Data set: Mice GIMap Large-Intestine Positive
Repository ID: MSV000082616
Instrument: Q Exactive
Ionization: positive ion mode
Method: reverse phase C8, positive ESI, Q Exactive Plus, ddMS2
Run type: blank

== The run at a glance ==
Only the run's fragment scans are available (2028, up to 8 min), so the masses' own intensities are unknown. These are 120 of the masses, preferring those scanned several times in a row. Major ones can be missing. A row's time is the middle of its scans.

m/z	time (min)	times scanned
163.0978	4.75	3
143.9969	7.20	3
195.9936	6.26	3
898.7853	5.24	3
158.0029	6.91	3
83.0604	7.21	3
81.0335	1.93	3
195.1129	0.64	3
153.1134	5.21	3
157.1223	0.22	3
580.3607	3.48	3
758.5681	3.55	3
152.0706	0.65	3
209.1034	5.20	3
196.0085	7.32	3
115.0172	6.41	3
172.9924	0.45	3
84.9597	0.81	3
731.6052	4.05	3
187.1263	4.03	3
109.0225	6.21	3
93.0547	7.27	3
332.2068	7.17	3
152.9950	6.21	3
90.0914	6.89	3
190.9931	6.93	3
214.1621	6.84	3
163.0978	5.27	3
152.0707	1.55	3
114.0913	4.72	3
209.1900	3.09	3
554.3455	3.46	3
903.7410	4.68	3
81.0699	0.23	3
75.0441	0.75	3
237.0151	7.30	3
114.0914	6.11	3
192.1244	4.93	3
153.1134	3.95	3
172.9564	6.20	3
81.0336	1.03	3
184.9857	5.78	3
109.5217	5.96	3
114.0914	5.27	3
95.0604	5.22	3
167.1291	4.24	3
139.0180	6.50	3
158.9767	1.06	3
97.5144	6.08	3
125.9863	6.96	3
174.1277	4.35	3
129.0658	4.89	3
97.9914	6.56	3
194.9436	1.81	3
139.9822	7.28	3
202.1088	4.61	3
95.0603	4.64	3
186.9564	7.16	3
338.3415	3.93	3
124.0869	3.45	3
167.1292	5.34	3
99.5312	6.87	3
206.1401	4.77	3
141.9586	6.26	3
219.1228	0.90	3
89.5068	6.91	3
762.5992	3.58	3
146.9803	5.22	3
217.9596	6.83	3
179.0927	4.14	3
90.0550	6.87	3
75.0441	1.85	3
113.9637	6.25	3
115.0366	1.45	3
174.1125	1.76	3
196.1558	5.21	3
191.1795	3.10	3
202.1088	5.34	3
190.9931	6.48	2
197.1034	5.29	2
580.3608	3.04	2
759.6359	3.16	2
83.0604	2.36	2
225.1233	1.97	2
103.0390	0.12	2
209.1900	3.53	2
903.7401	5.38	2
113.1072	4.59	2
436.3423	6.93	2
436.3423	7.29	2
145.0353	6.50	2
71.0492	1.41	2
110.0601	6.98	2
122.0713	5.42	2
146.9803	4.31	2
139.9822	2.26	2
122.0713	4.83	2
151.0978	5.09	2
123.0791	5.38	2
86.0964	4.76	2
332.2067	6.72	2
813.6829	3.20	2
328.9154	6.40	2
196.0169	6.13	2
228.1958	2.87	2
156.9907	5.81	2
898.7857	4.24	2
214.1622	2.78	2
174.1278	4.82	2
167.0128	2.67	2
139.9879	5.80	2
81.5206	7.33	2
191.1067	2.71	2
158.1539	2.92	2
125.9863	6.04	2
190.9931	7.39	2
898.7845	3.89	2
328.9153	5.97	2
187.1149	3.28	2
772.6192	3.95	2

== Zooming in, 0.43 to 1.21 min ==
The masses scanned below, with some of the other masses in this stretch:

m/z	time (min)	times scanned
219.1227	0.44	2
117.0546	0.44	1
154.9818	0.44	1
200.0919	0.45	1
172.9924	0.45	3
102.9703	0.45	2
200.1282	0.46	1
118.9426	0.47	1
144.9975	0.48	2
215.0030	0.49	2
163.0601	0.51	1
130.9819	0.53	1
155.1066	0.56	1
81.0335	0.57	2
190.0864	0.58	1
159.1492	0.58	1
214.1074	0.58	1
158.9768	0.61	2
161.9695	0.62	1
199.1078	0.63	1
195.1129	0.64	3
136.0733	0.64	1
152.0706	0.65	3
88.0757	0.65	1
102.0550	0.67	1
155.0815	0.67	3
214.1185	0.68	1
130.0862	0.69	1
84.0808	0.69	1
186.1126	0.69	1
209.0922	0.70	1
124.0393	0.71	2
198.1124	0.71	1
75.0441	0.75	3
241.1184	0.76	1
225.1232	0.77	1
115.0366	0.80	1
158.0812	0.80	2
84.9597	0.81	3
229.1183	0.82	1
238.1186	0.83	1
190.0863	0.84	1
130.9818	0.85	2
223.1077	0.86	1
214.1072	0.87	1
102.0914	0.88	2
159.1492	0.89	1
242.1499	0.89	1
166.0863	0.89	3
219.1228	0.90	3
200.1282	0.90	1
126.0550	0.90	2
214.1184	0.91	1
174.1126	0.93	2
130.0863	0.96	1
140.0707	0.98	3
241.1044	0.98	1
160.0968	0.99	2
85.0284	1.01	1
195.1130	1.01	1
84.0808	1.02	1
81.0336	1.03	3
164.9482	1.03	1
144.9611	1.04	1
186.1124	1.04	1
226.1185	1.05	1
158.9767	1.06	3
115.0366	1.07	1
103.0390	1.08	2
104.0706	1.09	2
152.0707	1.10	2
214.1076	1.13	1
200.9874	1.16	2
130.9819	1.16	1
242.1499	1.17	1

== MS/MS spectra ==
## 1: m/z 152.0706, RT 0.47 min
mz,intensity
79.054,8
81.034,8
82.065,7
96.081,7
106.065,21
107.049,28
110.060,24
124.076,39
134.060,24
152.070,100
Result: Ion formula C8H10NO2+; adduct and structure open. (p = 0.99).
Fragment ions:
m/z 79.054 C6H7+ loss of C2H3NO2
m/z 81.034 C5H5O+ loss of C3H5NO
m/z 82.065 C5H8N+ loss of C3H2O2
m/z 96.081 C6H10N+ loss of C2O2
m/z 106.065 C7H8N+ loss of CH2O2
m/z 107.049 C7H7O+ loss of CH3NO
m/z 110.060 C6H8NO+ loss of C2H2O
m/z 124.076 C7H10NO+ loss of CO
m/z 134.060 C8H8NO+ loss of H2O
m/z 152.070 precursor

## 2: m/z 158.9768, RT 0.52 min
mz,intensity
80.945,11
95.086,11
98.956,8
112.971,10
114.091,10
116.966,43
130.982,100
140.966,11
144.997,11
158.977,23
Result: Losses from the precursor: H2O to 140.966, CO to 130.982, C2H2O to 116.966. Formula: undetermined. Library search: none.

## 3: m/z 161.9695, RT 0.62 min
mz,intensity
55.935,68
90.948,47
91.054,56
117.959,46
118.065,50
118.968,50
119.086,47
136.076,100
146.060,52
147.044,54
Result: Formula: undetermined. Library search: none.

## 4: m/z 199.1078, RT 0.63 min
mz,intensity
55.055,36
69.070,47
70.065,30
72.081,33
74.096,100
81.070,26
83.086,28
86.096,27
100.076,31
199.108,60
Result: Ion C9H15N2O3+, likely [M+H]+ of C9H14N2O3; structure open. (p = 0.75).
Fragment ions:
m/z 55.055 C4H7+ loss of C5H8N2O3
m/z 69.070 C5H9+ loss of C4H6N2O3
m/z 70.065 C4H8N+ loss of C5H7NO3
m/z 72.081 C4H10N+ loss of C5H5NO3
m/z 74.096 C4H12N+ loss of C5H3NO3
m/z 81.070 C6H9+ loss of C3H6N2O3
m/z 83.086 C6H11+ loss of C3H4N2O3
m/z 86.096 C5H12N+ loss of C4H3NO3
m/z 100.076 C5H10NO+ loss of C4H5NO2
m/z 199.108 precursor

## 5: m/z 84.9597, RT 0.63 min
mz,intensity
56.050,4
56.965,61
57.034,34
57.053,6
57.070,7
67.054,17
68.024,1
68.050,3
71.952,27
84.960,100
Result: Losses from the precursor: CO to 56.965. Formula: undetermined. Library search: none.

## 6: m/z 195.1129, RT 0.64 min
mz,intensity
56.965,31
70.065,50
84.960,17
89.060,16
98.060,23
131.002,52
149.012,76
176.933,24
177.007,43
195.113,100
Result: Ion formula probably C10H15N2O2+.

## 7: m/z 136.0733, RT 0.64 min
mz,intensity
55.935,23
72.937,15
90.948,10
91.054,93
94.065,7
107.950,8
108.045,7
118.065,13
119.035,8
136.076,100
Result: Ion formula C8H10NO+; adduct and structure open. (p = 0.92).
Fragment ions:
m/z 91.054 C7H7+ loss of CH3NO
m/z 94.065 C6H8N+ loss of C2H2O
m/z 108.045 C6H6NO+ loss of C2H4
m/z 118.065 C8H8N+ loss of H2O
m/z 136.076 precursor

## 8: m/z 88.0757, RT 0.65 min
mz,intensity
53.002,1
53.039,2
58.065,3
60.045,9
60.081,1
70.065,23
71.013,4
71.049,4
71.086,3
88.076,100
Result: Ion C4H10NO+, likely [M+H]+ of C4H9NO; structure open. A better scan would help confirm this. (p = 0.91).
Structure candidates for C4H9NO [M+H]+, most likely first:
2-(1-Aziridinyl)ethanol, OCCN1CC1 (0.08)
pyrrolidin-3-ol, OC1CCNC1 (0.04)
something else (0.88)
Fragment ions:
m/z 53.039 C4H5+ loss of H2O + NH3
m/z 58.065 C3H8N+ loss of CH2O
m/z 60.045 C2H6NO+ loss of C2H4
m/z 60.081 C3H10N+ loss of CO
m/z 70.065 C4H8N+ loss of H2O
m/z 71.049 C4H7O+ loss of NH3
m/z 88.076 precursor

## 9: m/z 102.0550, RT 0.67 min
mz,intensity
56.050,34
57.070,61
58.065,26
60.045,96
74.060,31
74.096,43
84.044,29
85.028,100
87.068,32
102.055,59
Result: Ion formula C4H8NO2+; adduct and structure open. (p = 0.99).
Fragment ions:
m/z 56.050 C3H6N+ loss of CH2O2
m/z 58.065 C3H8N+ loss of CO2
m/z 60.045 C2H6NO+ loss of C2H2O
m/z 74.060 C3H8NO+ loss of CO
m/z 84.044 C4H6NO+ loss of H2O
m/z 85.028 C4H5O2+ loss of NH3
m/z 102.055 precursor

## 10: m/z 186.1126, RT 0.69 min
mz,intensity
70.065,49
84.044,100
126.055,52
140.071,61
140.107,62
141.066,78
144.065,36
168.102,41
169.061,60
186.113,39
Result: Ion formula C9H16NO3+; adduct and structure open. (p = 0.99).
Fragment ions:
m/z 70.065 C4H8N+ loss of C5H8O3
m/z 84.044 C4H6NO+ loss of C5H10O2
m/z 126.055 C6H8NO2+ loss of C3H8O
m/z 140.071 C7H10NO2+ loss of C2H6O
m/z 140.107 C8H14NO+ loss of CH2O2
m/z 144.065 C6H10NO3+ loss of C3H6
m/z 168.102 C9H14NO2+ loss of H2O
m/z 186.113 precursor

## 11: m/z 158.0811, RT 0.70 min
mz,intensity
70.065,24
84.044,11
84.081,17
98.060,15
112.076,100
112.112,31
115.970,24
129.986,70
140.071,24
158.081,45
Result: Ion formula C7H12NO3+; adduct and structure open. (p = 1.00).
Structure candidates for C7H11NO3 [M+H]+, most likely first:
N-acetylproline, CC(=O)N1CCCC1C(=O)O (0.10)
something else (0.90)
Fragment ions:
m/z 70.065 C4H8N+ loss of C3H4O3
m/z 84.044 C4H6NO+ loss of C3H6O2
m/z 84.081 C5H10N+ loss of C2H2O3
m/z 98.060 C5H8NO+ loss of C2H4O2
m/z 112.076 C6H10NO+ loss of CH2O2
m/z 140.071 C7H10NO2+ loss of H2O
m/z 158.081 precursor

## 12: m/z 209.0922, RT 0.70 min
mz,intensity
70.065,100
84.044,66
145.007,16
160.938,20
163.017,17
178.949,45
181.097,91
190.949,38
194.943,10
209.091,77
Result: Ion formula C10H13N2O3+; adduct and structure open. (p = 0.90).
Structure candidates, most likely first:
Cyclo(Pro-Glu), O=C(O)CCC1NC(=O)C2CCCN2C1=O as [M+H-H2O]+ (0.12)
1,7-diazatricyclo[7.3.0.03,7]dodecane-2,6,8-trione, O=C1C2CCC(=O)N2C(=O)C2CCCN12 as [M+H]+ (0.07)
PyroGlu-Pro, O=C1CCC(C(=O)N2CCCC2C(=O)O)N1 as [M+H-H2O]+ (0.06)
something else (0.75)
Fragment ions:
m/z 70.065 C4H8N+ loss of C6H5NO3
m/z 84.044 C4H6NO+ loss of C6H7NO2
m/z 181.097 C9H13N2O2+ loss of CO
m/z 209.091 precursor

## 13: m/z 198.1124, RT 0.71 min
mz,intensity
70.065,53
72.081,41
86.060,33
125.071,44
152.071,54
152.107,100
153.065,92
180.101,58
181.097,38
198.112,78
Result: Ion formula C10H16NO3+; adduct and structure open. (p = 0.99).
Fragment ions:
m/z 70.065 C4H8N+ loss of C6H8O3
m/z 72.081 C4H10N+ loss of C6H6O3
m/z 86.060 C4H8NO+ loss of C6H8O2
m/z 152.071 C8H10NO2+ loss of C2H6O
m/z 152.107 C9H14NO+ loss of CH2O2
m/z 180.101 C10H14NO2+ loss of H2O
m/z 198.112 precursor

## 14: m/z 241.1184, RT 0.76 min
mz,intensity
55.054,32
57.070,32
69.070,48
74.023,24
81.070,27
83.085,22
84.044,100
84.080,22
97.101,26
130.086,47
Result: Ion formula C11H17N2O4+; adduct and structure open. (p = 0.99).
Fragment ions:
m/z 55.054 C4H7+ loss of C7H10N2O4
m/z 57.070 C4H9+ loss of C7H8N2O4
m/z 69.070 C5H9+ loss of C6H8N2O4
m/z 74.023 C2H4NO2+ loss of C9H13NO2
m/z 81.070 C6H9+ loss of C5H8N2O4
m/z 83.085 C6H11+ loss of C5H6N2O4
m/z 84.044 C4H6NO+ loss of C7H11NO3
m/z 84.080 C5H10N+ loss of C6H7NO4
m/z 97.101 C7H13+ loss of C4H4N2O4
m/z 130.086 C6H12NO2+ loss of C5H5NO2

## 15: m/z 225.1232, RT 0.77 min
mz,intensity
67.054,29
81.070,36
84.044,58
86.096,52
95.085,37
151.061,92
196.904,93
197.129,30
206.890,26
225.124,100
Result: Ion formula probably C11H17N2O3+. (p = 0.76).
Fragment ions:
m/z 67.054 C5H7+ loss of C6H10N2O3
m/z 81.070 C6H9+ loss of C5H8N2O3
m/z 84.044 C4H6NO+ loss of C7H11NO2
m/z 86.096 C5H12N+ loss of C6H5NO3
m/z 95.085 C7H11+ loss of C4H6N2O3
m/z 197.129 C10H17N2O2+ loss of CO
m/z 225.124 precursor

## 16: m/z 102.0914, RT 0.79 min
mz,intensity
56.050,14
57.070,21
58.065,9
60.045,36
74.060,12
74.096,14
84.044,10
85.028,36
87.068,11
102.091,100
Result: Ion formula C5H12NO+; adduct and structure open. (p = 1.00).
Fragment ions:
m/z 56.050 C3H6N+ loss of C2H6O
m/z 57.070 C4H9+ loss of CH3NO
m/z 58.065 C3H8N+ loss of C2H4O
m/z 60.045 C2H6NO+ loss of C3H6
m/z 74.060 C3H8NO+ loss of C2H4
m/z 74.096 C4H12N+ loss of CO
m/z 102.091 precursor

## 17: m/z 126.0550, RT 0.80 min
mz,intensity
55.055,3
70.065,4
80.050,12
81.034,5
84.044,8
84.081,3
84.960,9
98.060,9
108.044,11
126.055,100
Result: Ion C6H8NO2+, likely [M+H]+ of C6H7NO2; structure open. (p = 0.90).
Structure candidates for C6H7NO2 [M+H]+, most likely first:
4-Aminocatechol, Nc1ccc(O)c(O)c1 (0.06)
3-aminobenzene-1,2-diol, Nc1cccc(O)c1O (0.03)
4-aminobenzene-1,3-diol, Nc1ccc(O)cc1O (0.03)
something else (0.88)
Fragment ions:
m/z 55.055 C4H7+ loss of C2HNO2
m/z 70.065 C4H8N+ loss of C2O2
m/z 80.050 C5H6N+ loss of CH2O2
m/z 81.034 C5H5O+ loss of CH3NO
m/z 84.044 C4H6NO+ loss of C2H2O
m/z 98.060 C5H8NO+ loss of CO
m/z 108.044 C6H6NO+ loss of H2O
m/z 126.055 precursor

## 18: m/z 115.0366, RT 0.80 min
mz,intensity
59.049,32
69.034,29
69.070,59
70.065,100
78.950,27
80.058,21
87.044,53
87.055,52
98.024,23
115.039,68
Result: Low-mass fragments fit 59.049 C3H7O+. Formula: undetermined. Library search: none.

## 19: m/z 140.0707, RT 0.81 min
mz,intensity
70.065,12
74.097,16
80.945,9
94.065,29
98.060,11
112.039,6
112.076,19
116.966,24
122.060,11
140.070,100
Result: Ion formula C7H10NO2+; adduct and structure open. (p = 0.99).
Fragment ions:
m/z 70.065 C4H8N+ loss of C3H2O2
m/z 94.065 C6H8N+ loss of CH2O2
m/z 98.060 C5H8NO+ loss of C2H2O
m/z 112.039 C5H6NO2+ loss of C2H4
m/z 112.076 C6H10NO+ loss of CO
m/z 122.060 C7H8NO+ loss of H2O
m/z 140.070 precursor

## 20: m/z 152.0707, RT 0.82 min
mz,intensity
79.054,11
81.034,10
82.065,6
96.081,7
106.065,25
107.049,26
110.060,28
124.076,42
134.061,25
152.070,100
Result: Ion formula C8H10NO2+; adduct and structure open. (p = 1.00).
Fragment ions:
m/z 79.054 C6H7+ loss of C2H3NO2
m/z 81.034 C5H5O+ loss of C3H5NO
m/z 82.065 C5H8N+ loss of C3H2O2
m/z 96.081 C6H10N+ loss of C2O2
m/z 106.065 C7H8N+ loss of CH2O2
m/z 107.049 C7H7O+ loss of CH3NO
m/z 110.060 C6H8NO+ loss of C2H2O
m/z 124.076 C7H10NO+ loss of CO
m/z 134.061 C8H8NO+ loss of H2O
m/z 152.070 precursor

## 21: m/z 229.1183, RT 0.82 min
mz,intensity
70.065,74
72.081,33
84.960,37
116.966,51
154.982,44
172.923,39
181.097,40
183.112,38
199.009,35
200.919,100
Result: Ion formula probably C10H17N2O4+.

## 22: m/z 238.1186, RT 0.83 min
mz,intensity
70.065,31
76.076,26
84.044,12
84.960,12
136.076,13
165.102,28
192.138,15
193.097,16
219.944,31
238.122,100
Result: Losses from the precursor: CH3NO to 193.097. Low-mass fragments fit 165.102 C9H13N2O+, 136.076 C8H10NO+, 84.044 C4H6NO+, 76.076 C3H10NO+, 70.065 C4H8N+. Possible markers: 136.076 (tyrosine immonium), 84.044 (glutamate or glutamine fragment), 70.065 (proline immonium). Formula: undetermined. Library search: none.

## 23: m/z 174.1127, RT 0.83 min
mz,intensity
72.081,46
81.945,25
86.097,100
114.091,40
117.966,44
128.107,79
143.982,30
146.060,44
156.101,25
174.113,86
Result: Ion formula C8H16NO3+; adduct and structure open. (p = 0.99).
Fragment ions:
m/z 72.081 C4H10N+ loss of C4H6O3
m/z 86.097 C5H12N+ loss of C3H4O3
m/z 114.091 C6H12NO+ loss of C2H4O2
m/z 128.107 C7H14NO+ loss of CH2O2
m/z 156.101 C8H14NO2+ loss of H2O
m/z 174.113 precursor

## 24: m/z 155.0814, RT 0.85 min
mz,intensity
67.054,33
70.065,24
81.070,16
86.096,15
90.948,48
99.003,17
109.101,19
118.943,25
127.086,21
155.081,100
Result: Ion formula C7H11N2O2+; adduct and structure open.

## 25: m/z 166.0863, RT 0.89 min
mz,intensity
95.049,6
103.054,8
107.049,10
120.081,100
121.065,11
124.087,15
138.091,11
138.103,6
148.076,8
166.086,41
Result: Ion C9H12NO2+, likely [M+H]+ of C9H11NO2; structure open. (p = 0.95).
Structure candidates for C9H11NO2 [M+H]+, most likely first:
Phenylalanine, NC(Cc1ccccc1)C(=O)O (0.12)
something else (0.88)
Fragment ions:
m/z 95.049 C6H7O+ loss of C3H5NO
m/z 103.054 C8H7+ loss of CH5NO2
m/z 107.049 C7H7O+ loss of C2H5NO
m/z 120.081 C8H10N+ loss of CH2O2
m/z 121.065 C8H9O+ loss of CH3NO
m/z 138.091 C8H12NO+ loss of CO
m/z 148.076 C9H10NO+ loss of H2O
m/z 166.086 precursor

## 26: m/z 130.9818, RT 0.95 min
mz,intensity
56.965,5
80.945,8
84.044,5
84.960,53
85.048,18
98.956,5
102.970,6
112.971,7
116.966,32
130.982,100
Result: Losses from the precursor: H2O to 112.971, CH4O to 98.956. Formula: undetermined. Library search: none.

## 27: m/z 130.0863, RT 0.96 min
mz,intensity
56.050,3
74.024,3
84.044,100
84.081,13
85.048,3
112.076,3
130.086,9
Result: Ion formula C6H12NO2+; adduct and structure open. (p = 1.00).
Fragment ions:
m/z 84.044 C4H6NO+ loss of C2H6O
m/z 84.081 C5H10N+ loss of CH2O2
m/z 130.086 precursor

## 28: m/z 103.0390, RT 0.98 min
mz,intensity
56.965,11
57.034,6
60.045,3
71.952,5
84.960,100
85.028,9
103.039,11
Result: Ion C4H7O3+, likely [M+H]+ of C4H6O3; structure open. Some main peaks are unassigned, so the spectrum may be mixed.

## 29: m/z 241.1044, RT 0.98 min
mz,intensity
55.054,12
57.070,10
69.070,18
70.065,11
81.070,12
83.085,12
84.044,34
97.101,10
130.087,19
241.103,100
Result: Low-mass fragments fit 97.101 C7H13+, 84.044 C4H6NO+, 83.085 C6H11+, 81.070 C6H9+, 70.065 C4H8N+, 69.070 C5H9+, 57.070 C4H9+, 55.054 C4H7+. Possible markers: 84.044 (glutamate or glutamine fragment), 70.065 (proline immonium). Formula: undetermined. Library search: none.

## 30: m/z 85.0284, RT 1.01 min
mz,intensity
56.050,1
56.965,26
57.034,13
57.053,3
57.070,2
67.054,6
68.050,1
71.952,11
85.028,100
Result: Ion C4H5O2+, likely [M+H]+ of C4H4O2; structure open.

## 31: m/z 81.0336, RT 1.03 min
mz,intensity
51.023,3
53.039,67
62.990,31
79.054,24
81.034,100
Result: Ion formula C5H5O+; adduct and structure open. A better scan would help confirm this. (p = 0.95).
Fragment ions:
m/z 51.023 C4H3+ loss of CH2O
m/z 53.039 C4H5+ loss of CO
m/z 81.034 precursor

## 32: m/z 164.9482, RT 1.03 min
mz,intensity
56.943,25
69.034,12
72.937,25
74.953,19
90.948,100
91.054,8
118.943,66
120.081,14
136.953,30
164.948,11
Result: Likely inorganic or metal-containing ion. (p = 0.80)

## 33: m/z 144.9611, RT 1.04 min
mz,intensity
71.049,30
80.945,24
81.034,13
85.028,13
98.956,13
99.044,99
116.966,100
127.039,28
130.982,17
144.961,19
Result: Losses from the precursor: CO to 116.966, CH2O2 to 98.956, CH2O2 + H2O to 80.945. Formula: undetermined. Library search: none.

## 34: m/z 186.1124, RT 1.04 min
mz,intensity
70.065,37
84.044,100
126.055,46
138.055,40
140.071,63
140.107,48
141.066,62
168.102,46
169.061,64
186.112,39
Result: Ion formula C9H16NO3+; adduct and structure open. (p = 0.99).
Fragment ions:
m/z 70.065 C4H8N+ loss of C5H8O3
m/z 84.044 C4H6NO+ loss of C5H10O2
m/z 126.055 C6H8NO2+ loss of C3H8O
m/z 138.055 C7H8NO2+
m/z 140.071 C7H10NO2+ loss of C2H6O
m/z 140.107 C8H14NO+ loss of CH2O2
m/z 168.102 C9H14NO2+ loss of H2O
m/z 186.112 precursor

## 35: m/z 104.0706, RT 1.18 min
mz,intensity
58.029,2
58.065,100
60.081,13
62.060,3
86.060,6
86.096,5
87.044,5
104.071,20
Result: Ion C4H10NO2+, likely [M+H]+ of C4H9NO2; structure open. (p = 0.72).
Fragment ions:
m/z 58.065 C3H8N+ loss of CH2O2
m/z 60.081 C3H10N+ loss of CO2
m/z 86.060 C4H8NO+ loss of H2O
m/z 87.044 C4H7O2+ loss of NH3
m/z 104.071 precursor

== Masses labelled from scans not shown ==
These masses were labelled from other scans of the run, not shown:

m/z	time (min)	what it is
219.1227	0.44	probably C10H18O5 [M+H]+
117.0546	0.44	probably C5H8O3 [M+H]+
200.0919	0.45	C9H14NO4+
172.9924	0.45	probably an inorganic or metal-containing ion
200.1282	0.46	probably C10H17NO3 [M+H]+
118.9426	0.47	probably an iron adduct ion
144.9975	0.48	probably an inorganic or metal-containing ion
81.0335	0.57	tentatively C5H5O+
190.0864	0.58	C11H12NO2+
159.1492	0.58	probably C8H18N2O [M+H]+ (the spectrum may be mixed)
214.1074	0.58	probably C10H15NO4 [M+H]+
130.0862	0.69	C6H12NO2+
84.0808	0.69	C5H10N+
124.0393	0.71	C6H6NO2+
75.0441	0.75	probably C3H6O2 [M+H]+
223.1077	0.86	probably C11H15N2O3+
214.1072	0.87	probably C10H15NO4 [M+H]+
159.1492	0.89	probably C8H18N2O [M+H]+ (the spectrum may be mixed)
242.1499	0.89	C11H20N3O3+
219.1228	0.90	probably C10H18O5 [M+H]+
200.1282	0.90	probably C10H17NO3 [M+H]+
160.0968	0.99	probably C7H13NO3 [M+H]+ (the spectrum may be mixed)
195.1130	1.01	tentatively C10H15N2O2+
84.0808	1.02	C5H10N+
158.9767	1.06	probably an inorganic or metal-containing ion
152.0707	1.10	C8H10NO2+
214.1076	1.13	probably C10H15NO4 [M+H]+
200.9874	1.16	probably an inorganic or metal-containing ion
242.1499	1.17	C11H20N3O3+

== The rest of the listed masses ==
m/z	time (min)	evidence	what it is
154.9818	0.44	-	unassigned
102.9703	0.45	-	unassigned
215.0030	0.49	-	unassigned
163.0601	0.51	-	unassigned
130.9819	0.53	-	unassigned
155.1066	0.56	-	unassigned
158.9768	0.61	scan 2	unassigned
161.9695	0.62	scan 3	unassigned
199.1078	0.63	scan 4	probably C9H14N2O3 [M+H]+
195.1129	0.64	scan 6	tentatively C10H15N2O2+
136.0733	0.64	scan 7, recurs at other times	C8H10NO+ (perhaps background, or a peak's tail)
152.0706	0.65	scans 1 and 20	C8H10NO2+
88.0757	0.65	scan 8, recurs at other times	probably C4H9NO [M+H]+ (perhaps background, or a peak's tail)
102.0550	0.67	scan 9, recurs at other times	C4H8NO2+ (perhaps background, or a peak's tail)
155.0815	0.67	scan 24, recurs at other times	probably C7H11N2O2+ (perhaps background, or a peak's tail)
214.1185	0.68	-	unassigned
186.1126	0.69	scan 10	C9H16NO3+
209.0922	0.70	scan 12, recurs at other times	C10H13N2O3+ (perhaps background, or a peak's tail)
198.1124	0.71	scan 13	C10H16NO3+
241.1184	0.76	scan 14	C11H17N2O4+
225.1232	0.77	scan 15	tentatively C11H17N2O3+
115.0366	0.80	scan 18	unassigned
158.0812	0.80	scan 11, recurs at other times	C7H12NO3+ (perhaps background, or a peak's tail)
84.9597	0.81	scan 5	unassigned
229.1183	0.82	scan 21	tentatively C10H17N2O4+
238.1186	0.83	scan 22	unassigned
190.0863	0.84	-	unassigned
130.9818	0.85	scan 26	unassigned
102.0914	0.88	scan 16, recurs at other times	C5H12NO+ (perhaps background, or a peak's tail)
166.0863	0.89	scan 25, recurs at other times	probably C9H11NO2 [M+H]+ (perhaps background, or a peak's tail)
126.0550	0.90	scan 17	probably C6H7NO2 [M+H]+
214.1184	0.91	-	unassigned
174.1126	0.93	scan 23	C8H16NO3+
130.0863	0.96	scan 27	C6H12NO2+
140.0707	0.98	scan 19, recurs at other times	C7H10NO2+ (perhaps background, or a peak's tail)
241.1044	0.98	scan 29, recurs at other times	unassigned (perhaps background, or a peak's tail)
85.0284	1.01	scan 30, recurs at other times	probably C4H4O2 [M+H]+ (perhaps background, or a peak's tail)
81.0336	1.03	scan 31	probably C5H5O+
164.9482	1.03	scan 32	probably an inorganic or metal-containing ion
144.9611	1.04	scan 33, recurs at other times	unassigned (perhaps background, or a peak's tail)
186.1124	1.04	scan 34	C9H16NO3+
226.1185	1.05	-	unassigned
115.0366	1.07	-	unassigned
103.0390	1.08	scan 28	probably C4H6O3 [M+H]+ (the spectrum may be mixed)
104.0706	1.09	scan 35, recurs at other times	probably C4H9NO2 [M+H]+ (perhaps background, or a peak's tail)
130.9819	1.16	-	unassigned